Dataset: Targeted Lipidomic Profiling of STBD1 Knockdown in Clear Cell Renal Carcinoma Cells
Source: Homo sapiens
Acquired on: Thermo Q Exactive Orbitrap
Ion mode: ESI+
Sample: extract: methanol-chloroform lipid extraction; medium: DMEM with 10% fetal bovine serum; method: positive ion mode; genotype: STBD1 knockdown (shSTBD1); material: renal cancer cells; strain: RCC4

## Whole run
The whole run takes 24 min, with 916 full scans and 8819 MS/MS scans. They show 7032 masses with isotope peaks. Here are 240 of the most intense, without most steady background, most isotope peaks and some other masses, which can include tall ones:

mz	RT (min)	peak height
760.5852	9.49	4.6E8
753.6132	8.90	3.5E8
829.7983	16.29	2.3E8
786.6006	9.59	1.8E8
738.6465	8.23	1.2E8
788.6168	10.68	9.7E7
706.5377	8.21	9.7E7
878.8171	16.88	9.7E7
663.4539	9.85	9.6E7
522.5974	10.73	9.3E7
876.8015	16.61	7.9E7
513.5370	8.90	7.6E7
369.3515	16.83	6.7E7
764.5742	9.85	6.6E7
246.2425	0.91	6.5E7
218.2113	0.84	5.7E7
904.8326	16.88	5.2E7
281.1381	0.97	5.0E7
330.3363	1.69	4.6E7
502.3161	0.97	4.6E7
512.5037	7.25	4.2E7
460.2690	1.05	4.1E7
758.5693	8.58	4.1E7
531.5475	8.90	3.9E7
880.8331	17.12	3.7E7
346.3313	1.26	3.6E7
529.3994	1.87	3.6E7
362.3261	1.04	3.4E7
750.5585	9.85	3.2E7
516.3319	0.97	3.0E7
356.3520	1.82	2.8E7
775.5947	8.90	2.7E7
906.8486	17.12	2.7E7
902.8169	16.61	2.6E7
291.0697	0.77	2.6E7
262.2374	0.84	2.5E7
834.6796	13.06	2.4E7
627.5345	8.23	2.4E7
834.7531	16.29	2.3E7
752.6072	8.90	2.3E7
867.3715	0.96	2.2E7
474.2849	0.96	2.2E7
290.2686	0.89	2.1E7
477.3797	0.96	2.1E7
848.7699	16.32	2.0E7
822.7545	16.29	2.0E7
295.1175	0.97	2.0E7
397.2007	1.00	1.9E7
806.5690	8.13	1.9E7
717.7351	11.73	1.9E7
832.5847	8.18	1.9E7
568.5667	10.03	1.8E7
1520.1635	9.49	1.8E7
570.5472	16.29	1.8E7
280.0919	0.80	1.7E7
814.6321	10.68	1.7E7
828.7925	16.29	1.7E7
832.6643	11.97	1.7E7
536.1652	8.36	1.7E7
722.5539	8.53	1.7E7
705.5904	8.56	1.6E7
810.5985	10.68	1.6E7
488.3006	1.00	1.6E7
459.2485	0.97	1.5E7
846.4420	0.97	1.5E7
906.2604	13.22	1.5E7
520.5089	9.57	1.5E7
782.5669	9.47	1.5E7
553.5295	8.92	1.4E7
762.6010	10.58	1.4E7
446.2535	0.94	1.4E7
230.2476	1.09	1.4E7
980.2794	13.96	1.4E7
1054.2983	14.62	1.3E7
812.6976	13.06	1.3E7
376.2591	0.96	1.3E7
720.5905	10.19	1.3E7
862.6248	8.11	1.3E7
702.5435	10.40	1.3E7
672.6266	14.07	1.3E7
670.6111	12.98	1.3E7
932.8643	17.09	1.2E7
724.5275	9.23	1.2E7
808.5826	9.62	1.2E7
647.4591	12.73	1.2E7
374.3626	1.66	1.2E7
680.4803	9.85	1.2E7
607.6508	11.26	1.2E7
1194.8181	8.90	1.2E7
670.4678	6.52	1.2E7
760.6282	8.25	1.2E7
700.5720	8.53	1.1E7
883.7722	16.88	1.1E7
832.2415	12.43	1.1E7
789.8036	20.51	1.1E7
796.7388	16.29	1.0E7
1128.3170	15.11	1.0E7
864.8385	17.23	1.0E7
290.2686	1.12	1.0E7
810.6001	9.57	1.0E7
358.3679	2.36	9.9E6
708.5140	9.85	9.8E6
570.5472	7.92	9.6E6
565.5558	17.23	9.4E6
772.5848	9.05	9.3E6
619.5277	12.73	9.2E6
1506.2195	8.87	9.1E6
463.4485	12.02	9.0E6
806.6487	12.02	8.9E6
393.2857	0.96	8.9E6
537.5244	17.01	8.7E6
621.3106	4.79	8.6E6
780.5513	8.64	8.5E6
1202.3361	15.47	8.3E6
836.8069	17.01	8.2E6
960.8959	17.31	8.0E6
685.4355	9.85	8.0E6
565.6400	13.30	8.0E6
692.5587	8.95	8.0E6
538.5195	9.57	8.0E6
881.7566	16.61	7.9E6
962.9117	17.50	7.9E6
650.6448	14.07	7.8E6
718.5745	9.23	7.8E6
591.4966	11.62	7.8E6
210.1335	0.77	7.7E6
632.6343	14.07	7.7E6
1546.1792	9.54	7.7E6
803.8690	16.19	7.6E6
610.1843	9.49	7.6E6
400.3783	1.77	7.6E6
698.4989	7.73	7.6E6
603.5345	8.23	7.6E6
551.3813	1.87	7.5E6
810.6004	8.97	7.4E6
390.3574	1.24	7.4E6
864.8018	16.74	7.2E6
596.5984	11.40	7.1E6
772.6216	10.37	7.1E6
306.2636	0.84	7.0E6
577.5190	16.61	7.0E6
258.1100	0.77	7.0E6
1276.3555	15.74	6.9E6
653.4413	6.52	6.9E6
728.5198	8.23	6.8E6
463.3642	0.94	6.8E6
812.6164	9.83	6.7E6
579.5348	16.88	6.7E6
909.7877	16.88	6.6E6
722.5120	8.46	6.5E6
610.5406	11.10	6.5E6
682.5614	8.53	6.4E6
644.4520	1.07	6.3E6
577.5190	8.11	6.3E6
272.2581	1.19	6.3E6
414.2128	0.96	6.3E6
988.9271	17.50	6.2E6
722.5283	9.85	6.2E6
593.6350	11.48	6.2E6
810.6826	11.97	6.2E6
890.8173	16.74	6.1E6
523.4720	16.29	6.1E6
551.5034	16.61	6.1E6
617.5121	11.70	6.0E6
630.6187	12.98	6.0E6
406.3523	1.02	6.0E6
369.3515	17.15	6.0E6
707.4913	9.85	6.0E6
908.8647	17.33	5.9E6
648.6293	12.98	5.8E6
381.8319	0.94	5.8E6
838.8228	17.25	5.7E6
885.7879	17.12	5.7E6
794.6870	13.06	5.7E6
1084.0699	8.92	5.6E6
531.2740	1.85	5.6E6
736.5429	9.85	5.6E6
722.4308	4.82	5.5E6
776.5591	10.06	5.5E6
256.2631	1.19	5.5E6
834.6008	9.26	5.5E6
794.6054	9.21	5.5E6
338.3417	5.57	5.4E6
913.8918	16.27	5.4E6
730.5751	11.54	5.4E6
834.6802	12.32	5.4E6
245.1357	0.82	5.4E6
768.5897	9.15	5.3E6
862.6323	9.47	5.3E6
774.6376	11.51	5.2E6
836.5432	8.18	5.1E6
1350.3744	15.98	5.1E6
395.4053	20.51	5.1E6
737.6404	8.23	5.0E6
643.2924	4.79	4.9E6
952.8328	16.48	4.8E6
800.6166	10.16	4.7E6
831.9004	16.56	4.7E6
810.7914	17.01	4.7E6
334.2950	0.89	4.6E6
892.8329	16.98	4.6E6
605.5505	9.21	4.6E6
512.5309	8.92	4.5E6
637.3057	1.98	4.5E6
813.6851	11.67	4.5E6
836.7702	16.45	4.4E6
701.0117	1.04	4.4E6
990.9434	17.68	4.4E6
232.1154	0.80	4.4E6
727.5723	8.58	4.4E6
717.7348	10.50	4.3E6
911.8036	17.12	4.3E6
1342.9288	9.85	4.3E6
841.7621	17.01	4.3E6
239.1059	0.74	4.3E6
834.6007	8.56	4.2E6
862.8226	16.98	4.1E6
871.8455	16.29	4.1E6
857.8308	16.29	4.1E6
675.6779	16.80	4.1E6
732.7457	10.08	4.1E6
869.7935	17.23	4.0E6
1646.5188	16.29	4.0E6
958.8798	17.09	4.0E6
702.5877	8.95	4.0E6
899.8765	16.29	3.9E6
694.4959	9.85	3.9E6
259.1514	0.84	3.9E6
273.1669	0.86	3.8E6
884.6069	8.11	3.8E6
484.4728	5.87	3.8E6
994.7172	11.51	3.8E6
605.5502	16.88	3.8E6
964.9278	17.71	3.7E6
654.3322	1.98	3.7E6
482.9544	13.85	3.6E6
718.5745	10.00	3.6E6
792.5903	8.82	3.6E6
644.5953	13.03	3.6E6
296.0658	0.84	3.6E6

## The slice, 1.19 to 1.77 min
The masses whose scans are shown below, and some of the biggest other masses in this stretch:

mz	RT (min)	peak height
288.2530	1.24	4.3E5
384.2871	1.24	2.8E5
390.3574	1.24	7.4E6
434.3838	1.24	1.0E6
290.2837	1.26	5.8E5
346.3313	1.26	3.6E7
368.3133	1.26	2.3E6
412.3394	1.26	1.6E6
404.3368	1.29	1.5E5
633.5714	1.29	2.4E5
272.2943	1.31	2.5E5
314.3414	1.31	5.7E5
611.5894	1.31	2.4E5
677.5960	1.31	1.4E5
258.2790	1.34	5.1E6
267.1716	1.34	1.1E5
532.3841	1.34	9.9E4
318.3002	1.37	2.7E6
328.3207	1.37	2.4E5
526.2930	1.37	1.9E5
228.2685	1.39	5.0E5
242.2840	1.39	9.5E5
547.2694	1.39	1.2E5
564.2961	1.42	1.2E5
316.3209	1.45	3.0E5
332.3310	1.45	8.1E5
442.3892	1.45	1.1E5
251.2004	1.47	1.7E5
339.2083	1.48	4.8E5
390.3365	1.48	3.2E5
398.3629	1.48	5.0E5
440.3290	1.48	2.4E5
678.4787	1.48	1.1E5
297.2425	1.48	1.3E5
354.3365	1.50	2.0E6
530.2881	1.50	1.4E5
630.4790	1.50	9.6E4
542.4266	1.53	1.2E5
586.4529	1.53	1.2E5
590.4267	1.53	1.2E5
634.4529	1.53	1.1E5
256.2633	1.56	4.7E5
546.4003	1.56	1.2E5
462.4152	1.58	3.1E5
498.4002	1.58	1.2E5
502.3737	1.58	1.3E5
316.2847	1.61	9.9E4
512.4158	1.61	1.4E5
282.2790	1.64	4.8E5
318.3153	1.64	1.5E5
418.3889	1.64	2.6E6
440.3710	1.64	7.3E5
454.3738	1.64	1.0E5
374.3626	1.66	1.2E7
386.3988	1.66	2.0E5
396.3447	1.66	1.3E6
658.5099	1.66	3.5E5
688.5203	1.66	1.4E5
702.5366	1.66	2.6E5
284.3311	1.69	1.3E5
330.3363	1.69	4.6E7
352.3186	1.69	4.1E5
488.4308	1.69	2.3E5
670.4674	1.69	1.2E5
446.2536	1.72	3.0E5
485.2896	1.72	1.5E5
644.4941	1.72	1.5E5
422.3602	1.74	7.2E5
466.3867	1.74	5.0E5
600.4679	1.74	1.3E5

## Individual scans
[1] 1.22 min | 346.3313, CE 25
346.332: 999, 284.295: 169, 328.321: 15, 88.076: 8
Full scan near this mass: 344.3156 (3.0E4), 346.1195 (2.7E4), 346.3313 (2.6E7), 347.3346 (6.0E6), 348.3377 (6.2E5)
Ion formula C20H44NO3+; adduct and structure open.

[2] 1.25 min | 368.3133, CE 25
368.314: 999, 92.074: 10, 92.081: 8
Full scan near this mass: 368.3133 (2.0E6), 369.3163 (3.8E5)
Comes out with scan 1, and together they fit one molecule, C20H43NO3, as [M+H]+ there and [M+Na]+ here. The ion is then C20H43NNaO3+.

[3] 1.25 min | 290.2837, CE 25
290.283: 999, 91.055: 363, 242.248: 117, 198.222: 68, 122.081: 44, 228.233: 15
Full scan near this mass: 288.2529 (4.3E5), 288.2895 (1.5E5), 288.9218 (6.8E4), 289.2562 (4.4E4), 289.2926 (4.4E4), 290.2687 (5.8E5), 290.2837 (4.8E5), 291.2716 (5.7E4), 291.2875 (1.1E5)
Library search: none. No confident formula. Small ions: 91.055 C7H7+. The spectrum may be mixed.

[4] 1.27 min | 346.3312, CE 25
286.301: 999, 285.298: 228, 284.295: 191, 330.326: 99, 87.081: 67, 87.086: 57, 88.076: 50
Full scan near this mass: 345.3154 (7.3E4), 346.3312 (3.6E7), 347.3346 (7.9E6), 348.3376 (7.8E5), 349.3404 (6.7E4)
Ion formula C20H44NO3+; adduct and structure open. This scan alone may not settle the call. Much of the strong signal is not assigned to this ion.

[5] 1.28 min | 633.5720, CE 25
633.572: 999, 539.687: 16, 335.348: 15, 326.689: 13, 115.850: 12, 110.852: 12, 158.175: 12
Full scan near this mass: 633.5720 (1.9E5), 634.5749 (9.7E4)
Reads as inorganic or metal-containing ion. Estimated probability 0.65.

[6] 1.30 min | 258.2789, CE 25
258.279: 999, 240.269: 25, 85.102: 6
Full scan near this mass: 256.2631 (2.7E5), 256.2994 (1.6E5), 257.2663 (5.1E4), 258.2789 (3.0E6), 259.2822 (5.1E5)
Ion formula C16H36NO+; adduct and structure open. This scan alone may not settle the call. Estimated probability 0.94.
Peak assignments:
85.102 = C6H13+
240.269 = C16H34N+ (H2O lost)
258.279 = C16H36NO+ (precursor)

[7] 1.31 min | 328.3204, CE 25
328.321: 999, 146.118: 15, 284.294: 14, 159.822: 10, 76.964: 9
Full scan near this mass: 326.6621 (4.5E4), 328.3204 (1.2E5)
Ion formula probably C20H42NO2+.

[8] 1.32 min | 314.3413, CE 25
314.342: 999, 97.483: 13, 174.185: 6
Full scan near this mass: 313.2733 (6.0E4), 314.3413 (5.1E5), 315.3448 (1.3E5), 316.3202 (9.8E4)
Ion formula probably C20H44NO+. This scan alone may not settle the call.

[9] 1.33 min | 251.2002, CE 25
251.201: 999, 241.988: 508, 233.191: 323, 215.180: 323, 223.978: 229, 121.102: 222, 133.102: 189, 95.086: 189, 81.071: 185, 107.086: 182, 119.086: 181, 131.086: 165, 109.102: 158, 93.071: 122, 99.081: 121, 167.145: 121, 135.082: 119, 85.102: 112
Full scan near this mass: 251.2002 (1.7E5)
Ion formula C16H27O2+; adduct and structure open. Estimated probability 0.91.
Peak assignments:
81.071 = C6H9+
85.102 = C6H13+
93.071 = C7H9+
95.086 = C7H11+
99.081 = C6H11O+
107.086 = C8H11+
109.102 = C8H13+
119.086 = C9H11+
121.102 = C9H13+
131.086 = C10H11+
133.102 = C10H13+
135.082 = C9H11O+
215.180 = C16H23+ (2 H2O lost)
233.191 = C16H25O+ (H2O lost)
251.201 = C16H27O2+ (precursor)

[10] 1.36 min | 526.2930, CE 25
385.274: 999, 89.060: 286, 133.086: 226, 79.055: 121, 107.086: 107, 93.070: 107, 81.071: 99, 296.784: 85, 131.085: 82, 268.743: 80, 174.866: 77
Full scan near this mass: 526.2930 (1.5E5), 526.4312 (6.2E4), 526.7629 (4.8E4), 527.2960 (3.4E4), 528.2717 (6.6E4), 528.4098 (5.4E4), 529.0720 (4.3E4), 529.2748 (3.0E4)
[M+H]+ of LPE 22:6, C27H44NO7P (rule-based lipid annotation).
Peak assignments:
79.055 = C6H7+
81.071 = C6H9+
93.070 = C7H9+
107.086 = C8H11+
131.085 = C10H11+

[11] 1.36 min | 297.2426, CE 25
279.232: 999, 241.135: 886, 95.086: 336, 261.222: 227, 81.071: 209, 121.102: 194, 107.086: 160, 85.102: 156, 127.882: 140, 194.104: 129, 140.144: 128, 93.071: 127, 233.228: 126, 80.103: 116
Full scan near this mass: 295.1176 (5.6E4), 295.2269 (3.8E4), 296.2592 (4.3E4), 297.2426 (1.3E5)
C18H33O3+; most likely C18H32O3 as [M+H]+. No structure assigned.

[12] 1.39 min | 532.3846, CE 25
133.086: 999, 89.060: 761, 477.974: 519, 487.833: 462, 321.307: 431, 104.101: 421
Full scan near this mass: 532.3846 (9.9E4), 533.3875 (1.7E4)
Ion formula probably C28H54NO8+.

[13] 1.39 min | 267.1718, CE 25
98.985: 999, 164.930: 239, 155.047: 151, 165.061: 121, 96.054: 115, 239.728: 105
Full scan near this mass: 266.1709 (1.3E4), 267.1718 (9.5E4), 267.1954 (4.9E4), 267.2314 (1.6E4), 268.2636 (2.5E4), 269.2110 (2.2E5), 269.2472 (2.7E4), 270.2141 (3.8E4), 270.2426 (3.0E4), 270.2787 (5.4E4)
Tentatively Tributyl phosphate, CCCCOP(=O)(OCCCC)OCCCC (C12H27O4P, [M+H]+). Estimated probability 0.63. Class: Organic phosphoric acids and derivatives.
Ranked candidates for C12H27O4P [M+H]+:
Tributyl phosphate, CCCCOP(=O)(OCCCC)OCCCC, p=63%
Triisobutyl phosphate, CC(C)COP(=O)(OCC(C)C)OCC(C)C, p=4%
something else, p=33%
Peak assignments:
98.985 = H4O4P+

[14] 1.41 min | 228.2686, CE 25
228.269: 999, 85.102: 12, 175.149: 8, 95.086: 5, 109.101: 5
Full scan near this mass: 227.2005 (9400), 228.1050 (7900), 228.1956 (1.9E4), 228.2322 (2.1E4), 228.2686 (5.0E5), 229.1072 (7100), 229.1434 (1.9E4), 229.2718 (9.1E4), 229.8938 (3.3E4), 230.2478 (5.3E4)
Ion formula C15H34N+; adduct and structure open.

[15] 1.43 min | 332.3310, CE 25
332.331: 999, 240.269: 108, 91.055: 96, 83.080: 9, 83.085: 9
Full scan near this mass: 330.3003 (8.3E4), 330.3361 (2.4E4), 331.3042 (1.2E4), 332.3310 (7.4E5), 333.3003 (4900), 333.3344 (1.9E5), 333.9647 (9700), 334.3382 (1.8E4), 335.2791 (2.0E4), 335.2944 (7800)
Benzyl-dimethyl-tetradecylammonium, CCCCCCCCCCCCCC[N+](C)(C)Cc1ccccc1 or a close isomer (C23H42N, [M]+). Estimated probability 0.97. Class: Benzene and substituted derivatives.
Peak assignments:
91.055 = C7H7+
240.269 = C16H34N+ (C7H8 lost)
332.331 = C23H42N+ (precursor)

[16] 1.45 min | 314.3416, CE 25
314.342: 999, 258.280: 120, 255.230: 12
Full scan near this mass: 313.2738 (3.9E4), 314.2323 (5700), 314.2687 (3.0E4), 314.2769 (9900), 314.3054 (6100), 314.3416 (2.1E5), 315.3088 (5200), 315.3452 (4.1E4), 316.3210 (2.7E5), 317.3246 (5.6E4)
Ion formula C20H44NO+; adduct and structure open. This scan alone may not settle the call. Estimated probability 0.96.
Peak assignments:
258.280 = C16H36NO+ (C4H8 lost)
314.342 = C20H44NO+ (precursor)

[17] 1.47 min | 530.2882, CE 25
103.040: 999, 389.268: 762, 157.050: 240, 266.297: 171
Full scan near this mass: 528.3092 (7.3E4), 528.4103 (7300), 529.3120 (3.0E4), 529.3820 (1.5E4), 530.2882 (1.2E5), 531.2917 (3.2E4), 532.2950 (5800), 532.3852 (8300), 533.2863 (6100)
Ion formula C26H45NO8P+; adduct and structure open. Estimated probability 0.96. Class: Glycerophospholipids. This scan alone may not settle the call.
Peak assignments:
103.040 = C4H7O3+
157.050 = C7H9O4+

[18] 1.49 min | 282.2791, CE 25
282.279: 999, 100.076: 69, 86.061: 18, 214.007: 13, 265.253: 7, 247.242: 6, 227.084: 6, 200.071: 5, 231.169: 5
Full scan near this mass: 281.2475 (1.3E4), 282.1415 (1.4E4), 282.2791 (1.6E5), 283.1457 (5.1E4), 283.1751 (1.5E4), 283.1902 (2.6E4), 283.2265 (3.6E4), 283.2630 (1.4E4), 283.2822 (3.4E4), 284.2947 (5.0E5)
Ion formula C18H36NO+; adduct and structure open. Possibly formed in the source. Estimated probability 0.99.
Peak assignments:
86.061 = C4H8NO+
100.076 = C5H10NO+
265.253 = C18H33O+ (NH3 lost)
282.279 = C18H36NO+ (precursor)

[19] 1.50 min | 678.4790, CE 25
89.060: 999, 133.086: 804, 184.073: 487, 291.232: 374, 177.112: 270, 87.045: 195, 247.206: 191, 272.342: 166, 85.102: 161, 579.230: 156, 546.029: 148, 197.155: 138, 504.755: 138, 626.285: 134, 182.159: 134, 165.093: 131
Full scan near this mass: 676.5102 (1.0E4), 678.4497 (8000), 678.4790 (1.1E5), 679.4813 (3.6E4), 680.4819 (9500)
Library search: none. No confident formula. Small ions: 89.060 C4H9O2+, 87.045 C4H7O2+, 85.102 C6H13+.

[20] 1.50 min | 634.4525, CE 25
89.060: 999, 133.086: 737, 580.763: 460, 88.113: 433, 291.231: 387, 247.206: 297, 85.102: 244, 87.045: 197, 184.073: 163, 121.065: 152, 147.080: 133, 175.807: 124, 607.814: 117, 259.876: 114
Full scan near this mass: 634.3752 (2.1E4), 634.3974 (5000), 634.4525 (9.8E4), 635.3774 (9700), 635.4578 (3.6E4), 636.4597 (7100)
Ion formula C33H64NO10+; adduct and structure open. Estimated probability 1.00.
Peak assignments:
85.102 = C6H13+
87.045 = C4H7O2+
89.060 = C4H9O2+
121.065 = C8H9O+
133.086 = C6H13O3+
247.206 = C17H27O+

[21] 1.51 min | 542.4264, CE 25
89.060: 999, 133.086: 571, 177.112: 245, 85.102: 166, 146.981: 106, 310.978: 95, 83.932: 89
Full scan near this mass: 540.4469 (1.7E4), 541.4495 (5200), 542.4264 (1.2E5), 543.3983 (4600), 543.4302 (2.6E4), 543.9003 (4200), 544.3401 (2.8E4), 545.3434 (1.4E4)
C27H60NO9+; most likely C27H56O9 as [M+NH4]+. No structure assigned. Estimated probability 0.94.
Ranked candidates for C27H56O9 [M+NH4]+:
CCCCCCCCCCCOCCOCCOCCOCCOCCOCCOCCOCCO, p=18%
CCCCCCCCCC(C)OCCOCCOCCOCCOCCOCCOCCOCCO (in silico), p=10%
CCCCCCCCC(CC)OCCOCCOCCOCCOCCOCCOCCOCCO (in silico), p=4%
something else, p=68%
Peak assignments:
85.102 = C6H13+
89.060 = C4H9O2+
177.112 = C8H17O4+

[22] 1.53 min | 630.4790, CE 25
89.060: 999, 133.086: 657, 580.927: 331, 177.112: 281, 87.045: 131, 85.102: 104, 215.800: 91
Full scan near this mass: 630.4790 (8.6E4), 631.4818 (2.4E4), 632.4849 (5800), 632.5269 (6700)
C31H68NO11+; most likely C31H64O11 as [M+NH4]+. No structure assigned. Estimated probability 0.94. Class: Organooxygen compounds.
Ranked candidates for C31H64O11 [M+NH4]+:
CCCCCCCCCCCOCCOCCOCCOCCOCCOCCOCCOCCOCCOCCO, p=13%
CCCCCCCCCC(C)OCCOCCOCCOCCOCCOCCOCCOCCOCCOCCO (in silico), p=3%
something else, p=84%
Peak assignments:
85.102 = C6H13+
87.045 = C4H7O2+
89.060 = C4H9O2+
133.086 = C6H13O3+
177.112 = C8H17O4+

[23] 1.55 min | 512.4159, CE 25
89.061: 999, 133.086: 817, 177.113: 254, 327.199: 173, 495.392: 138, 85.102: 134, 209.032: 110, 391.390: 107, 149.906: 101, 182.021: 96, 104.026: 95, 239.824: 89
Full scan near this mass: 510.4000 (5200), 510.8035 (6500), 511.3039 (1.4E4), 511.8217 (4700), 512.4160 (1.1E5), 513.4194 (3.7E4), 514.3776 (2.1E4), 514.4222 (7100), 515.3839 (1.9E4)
C26H58NO8+; most likely C26H54O8 as [M+NH4]+. No structure assigned. Estimated probability 0.93. Class: Organooxygen compounds.
Peak assignments:
85.102 = C6H13+
89.061 = C4H9O2+
133.086 = C6H13O3+
177.113 = C8H17O4+
495.392 = C26H55O8+ (NH3 lost)

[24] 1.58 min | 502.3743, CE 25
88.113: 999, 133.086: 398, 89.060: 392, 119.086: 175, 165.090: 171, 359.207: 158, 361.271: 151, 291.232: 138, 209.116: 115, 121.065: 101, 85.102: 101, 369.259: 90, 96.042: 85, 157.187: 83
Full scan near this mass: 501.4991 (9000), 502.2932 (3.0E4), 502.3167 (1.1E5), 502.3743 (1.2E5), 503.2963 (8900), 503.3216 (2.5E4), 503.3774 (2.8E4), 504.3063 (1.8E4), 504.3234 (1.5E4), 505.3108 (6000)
Ion formula C27H52NO7+; adduct and structure open. Estimated probability 0.97.
Peak assignments:
85.102 = C6H13+
119.086 = C9H11+
121.065 = C8H9O+

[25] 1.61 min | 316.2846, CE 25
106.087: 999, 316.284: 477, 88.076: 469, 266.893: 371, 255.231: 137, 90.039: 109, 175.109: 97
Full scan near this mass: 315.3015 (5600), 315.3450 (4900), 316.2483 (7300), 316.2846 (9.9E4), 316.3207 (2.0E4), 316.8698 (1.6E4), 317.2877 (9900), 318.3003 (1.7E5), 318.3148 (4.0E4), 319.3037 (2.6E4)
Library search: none. No confident formula. Small ions: 106.087 C4H12NO2+, 88.076 C4H10NO+.

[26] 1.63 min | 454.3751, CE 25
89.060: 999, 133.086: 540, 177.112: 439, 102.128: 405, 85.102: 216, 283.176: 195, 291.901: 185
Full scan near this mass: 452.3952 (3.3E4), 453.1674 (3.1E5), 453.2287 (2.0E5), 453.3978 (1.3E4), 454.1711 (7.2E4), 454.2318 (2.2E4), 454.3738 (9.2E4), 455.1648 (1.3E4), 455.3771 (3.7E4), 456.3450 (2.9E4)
Ion formula C23H52NO7+; adduct and structure open. Estimated probability 0.98. Class: Organooxygen compounds.
Peak assignments:
85.102 = C6H13+
89.060 = C4H9O2+
133.086 = C6H13O3+
177.112 = C8H17O4+
283.176 = C12H27O7+

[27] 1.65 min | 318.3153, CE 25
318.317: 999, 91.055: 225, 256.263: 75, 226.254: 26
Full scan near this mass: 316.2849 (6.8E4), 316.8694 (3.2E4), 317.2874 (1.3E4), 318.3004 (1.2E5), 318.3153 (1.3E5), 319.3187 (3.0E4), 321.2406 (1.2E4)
Ion formula C22H40N+; adduct and structure open. Estimated probability 0.97. Class: Benzene and substituted derivatives.
Peak assignments:
91.055 = C7H7+
226.254 = C15H32N+ (C7H8 lost)
318.317 = C22H40N+ (precursor)

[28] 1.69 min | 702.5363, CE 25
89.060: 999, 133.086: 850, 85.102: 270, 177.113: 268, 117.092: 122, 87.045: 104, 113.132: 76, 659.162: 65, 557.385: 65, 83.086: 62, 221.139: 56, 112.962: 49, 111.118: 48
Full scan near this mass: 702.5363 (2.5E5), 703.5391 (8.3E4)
C35H76NO12+; most likely C35H72O12 as [M+NH4]+. No structure assigned. Estimated probability 0.91. Class: Organooxygen compounds.
Peak assignments:
83.086 = C6H11+
85.102 = C6H13+
87.045 = C4H7O2+
89.060 = C4H9O2+
111.118 = C8H15+
113.132 = C8H17+
117.092 = C6H13O2+
133.086 = C6H13O3+
177.113 = C8H17O4+
221.139 = C10H21O5+

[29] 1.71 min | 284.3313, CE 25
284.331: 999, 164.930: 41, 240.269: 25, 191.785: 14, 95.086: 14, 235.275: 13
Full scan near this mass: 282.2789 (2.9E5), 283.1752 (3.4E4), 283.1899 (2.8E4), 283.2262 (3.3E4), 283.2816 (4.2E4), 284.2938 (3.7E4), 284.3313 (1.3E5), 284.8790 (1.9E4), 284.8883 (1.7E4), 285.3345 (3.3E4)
Ion formula probably C19H42N+.

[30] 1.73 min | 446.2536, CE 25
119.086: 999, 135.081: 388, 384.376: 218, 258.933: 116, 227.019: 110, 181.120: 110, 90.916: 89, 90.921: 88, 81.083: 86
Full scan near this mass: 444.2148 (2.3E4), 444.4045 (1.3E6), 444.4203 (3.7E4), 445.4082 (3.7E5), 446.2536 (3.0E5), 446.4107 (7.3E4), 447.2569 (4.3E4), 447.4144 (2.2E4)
Ion formula probably C25H36NO6+. This scan alone may not settle the call. Estimated probability 0.88.
Ranked candidates for C25H32O6 [M+NH4]+:
Cc1ccc(C2OC(C(O)CO)C3OC(c4ccc(C)c(C)c4)OC(C)C3O2)cc1C, p=29%
something else, p=71%
Peak assignments:
119.086 = C9H11+
135.081 = C9H11O+

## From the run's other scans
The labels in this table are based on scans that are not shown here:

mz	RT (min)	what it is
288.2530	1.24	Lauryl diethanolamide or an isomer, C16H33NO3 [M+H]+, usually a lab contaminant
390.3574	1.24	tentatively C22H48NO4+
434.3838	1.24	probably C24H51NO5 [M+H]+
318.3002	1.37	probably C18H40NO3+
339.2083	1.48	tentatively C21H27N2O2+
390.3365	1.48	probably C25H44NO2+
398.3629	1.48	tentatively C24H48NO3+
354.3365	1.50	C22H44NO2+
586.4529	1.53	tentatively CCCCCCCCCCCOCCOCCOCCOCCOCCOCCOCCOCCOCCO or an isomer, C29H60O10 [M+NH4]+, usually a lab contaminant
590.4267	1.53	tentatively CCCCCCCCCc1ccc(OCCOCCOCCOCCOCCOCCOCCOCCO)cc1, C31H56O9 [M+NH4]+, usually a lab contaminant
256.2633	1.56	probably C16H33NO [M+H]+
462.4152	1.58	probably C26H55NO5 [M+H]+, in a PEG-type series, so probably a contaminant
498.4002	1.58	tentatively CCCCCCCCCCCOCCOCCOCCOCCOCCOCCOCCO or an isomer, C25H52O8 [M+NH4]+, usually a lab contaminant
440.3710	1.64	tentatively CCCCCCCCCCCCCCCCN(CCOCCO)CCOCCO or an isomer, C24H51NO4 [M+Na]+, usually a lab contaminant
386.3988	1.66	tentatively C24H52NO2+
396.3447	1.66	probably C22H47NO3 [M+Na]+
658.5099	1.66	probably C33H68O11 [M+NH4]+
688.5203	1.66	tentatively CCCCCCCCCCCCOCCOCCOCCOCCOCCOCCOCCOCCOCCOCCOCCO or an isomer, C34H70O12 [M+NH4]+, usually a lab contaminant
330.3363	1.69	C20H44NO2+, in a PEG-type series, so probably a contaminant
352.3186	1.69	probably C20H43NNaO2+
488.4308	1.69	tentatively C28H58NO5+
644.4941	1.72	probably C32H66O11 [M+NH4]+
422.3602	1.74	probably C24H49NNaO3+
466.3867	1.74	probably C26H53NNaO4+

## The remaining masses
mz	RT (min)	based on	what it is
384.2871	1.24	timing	probably [M+K]+ of the molecule that gives 346.3313 (C20H43NO3)
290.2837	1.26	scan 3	not assigned
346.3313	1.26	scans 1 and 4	probably C20H44NO3+, which with 368.3133 and 384.2871 fits [M+H]+ of C20H43NO3
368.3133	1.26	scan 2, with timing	probably [M+Na]+ of the molecule that gives 346.3313 (C20H43NO3)
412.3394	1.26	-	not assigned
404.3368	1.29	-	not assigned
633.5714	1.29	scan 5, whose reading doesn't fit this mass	not assigned
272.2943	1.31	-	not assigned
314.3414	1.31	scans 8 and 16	tentatively C20H44NO+
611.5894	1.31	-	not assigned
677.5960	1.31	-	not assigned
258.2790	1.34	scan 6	probably C16H36NO+
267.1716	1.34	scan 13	tentatively Tributyl phosphate, C12H27O4P [M+H]+, usually a lab contaminant
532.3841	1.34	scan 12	tentatively C28H54NO8+
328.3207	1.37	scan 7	tentatively C20H42NO2+
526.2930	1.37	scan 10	LPE 22:6, C27H44NO7P [M+H]+
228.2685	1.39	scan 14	probably C15H34N+
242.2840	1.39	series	likely a PEG-type polymer or detergent, in a series 44.026 Da apart in neutral mass
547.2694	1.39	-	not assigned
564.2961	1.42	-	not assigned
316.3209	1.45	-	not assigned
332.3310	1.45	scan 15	Benzyl-dimethyl-tetradecylammonium or an isomer, C23H42N [M]+, usually a lab contaminant
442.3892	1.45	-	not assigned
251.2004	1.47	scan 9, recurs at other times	C16H27O2+ (perhaps background, or a peak's tail)
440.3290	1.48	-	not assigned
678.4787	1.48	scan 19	not assigned
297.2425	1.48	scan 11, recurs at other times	probably C18H32O3 [M+H]+ (perhaps background, or a peak's tail)
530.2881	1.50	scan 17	probably C26H45NO8P+
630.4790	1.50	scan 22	probably C31H64O11 [M+NH4]+
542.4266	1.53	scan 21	probably C27H56O9 [M+NH4]+
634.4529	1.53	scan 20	C33H64NO10+
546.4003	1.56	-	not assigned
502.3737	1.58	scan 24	C27H52NO7+
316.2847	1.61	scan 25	not assigned
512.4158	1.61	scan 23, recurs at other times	probably C26H54O8 [M+NH4]+ (perhaps background, or a peak's tail)
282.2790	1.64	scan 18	C18H36NO+
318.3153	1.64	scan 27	C22H40N+
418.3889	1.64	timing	probably [M+H]+ of the molecule that gives 440.3710 (tentatively CCCCCCCCCCCCCCCCN(CCOCCO)CCOCCO or an isomer), usually a lab contaminant
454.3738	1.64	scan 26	C23H52NO7+
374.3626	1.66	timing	probably [M+H]+ of the molecule that gives 396.3447 (C22H47NO3)
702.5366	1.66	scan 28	probably C35H72O12 [M+NH4]+
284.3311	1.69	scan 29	tentatively C19H42N+
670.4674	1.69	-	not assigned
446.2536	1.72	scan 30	tentatively C25H36NO6+
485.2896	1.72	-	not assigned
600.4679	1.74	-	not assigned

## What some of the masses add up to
- At 1.26 min, 3 masses probably come from one molecule, C20H43NO3: 346.3313 [M+H]+, 368.3133 [M+Na]+ and 384.2871 [M+K]+.
- At 1.64 min, 2 masses probably come from one molecule, tentatively CCCCCCCCCCCCCCCCN(CCOCCO)CCOCCO or an isomer (C24H51NO4), usually a lab contaminant: 440.3710 [M+Na]+ and 418.3889 [M+H]+.
- At 1.66 min, 2 masses probably come from one molecule, C22H47NO3: 396.3447 [M+Na]+ and 374.3626 [M+H]+.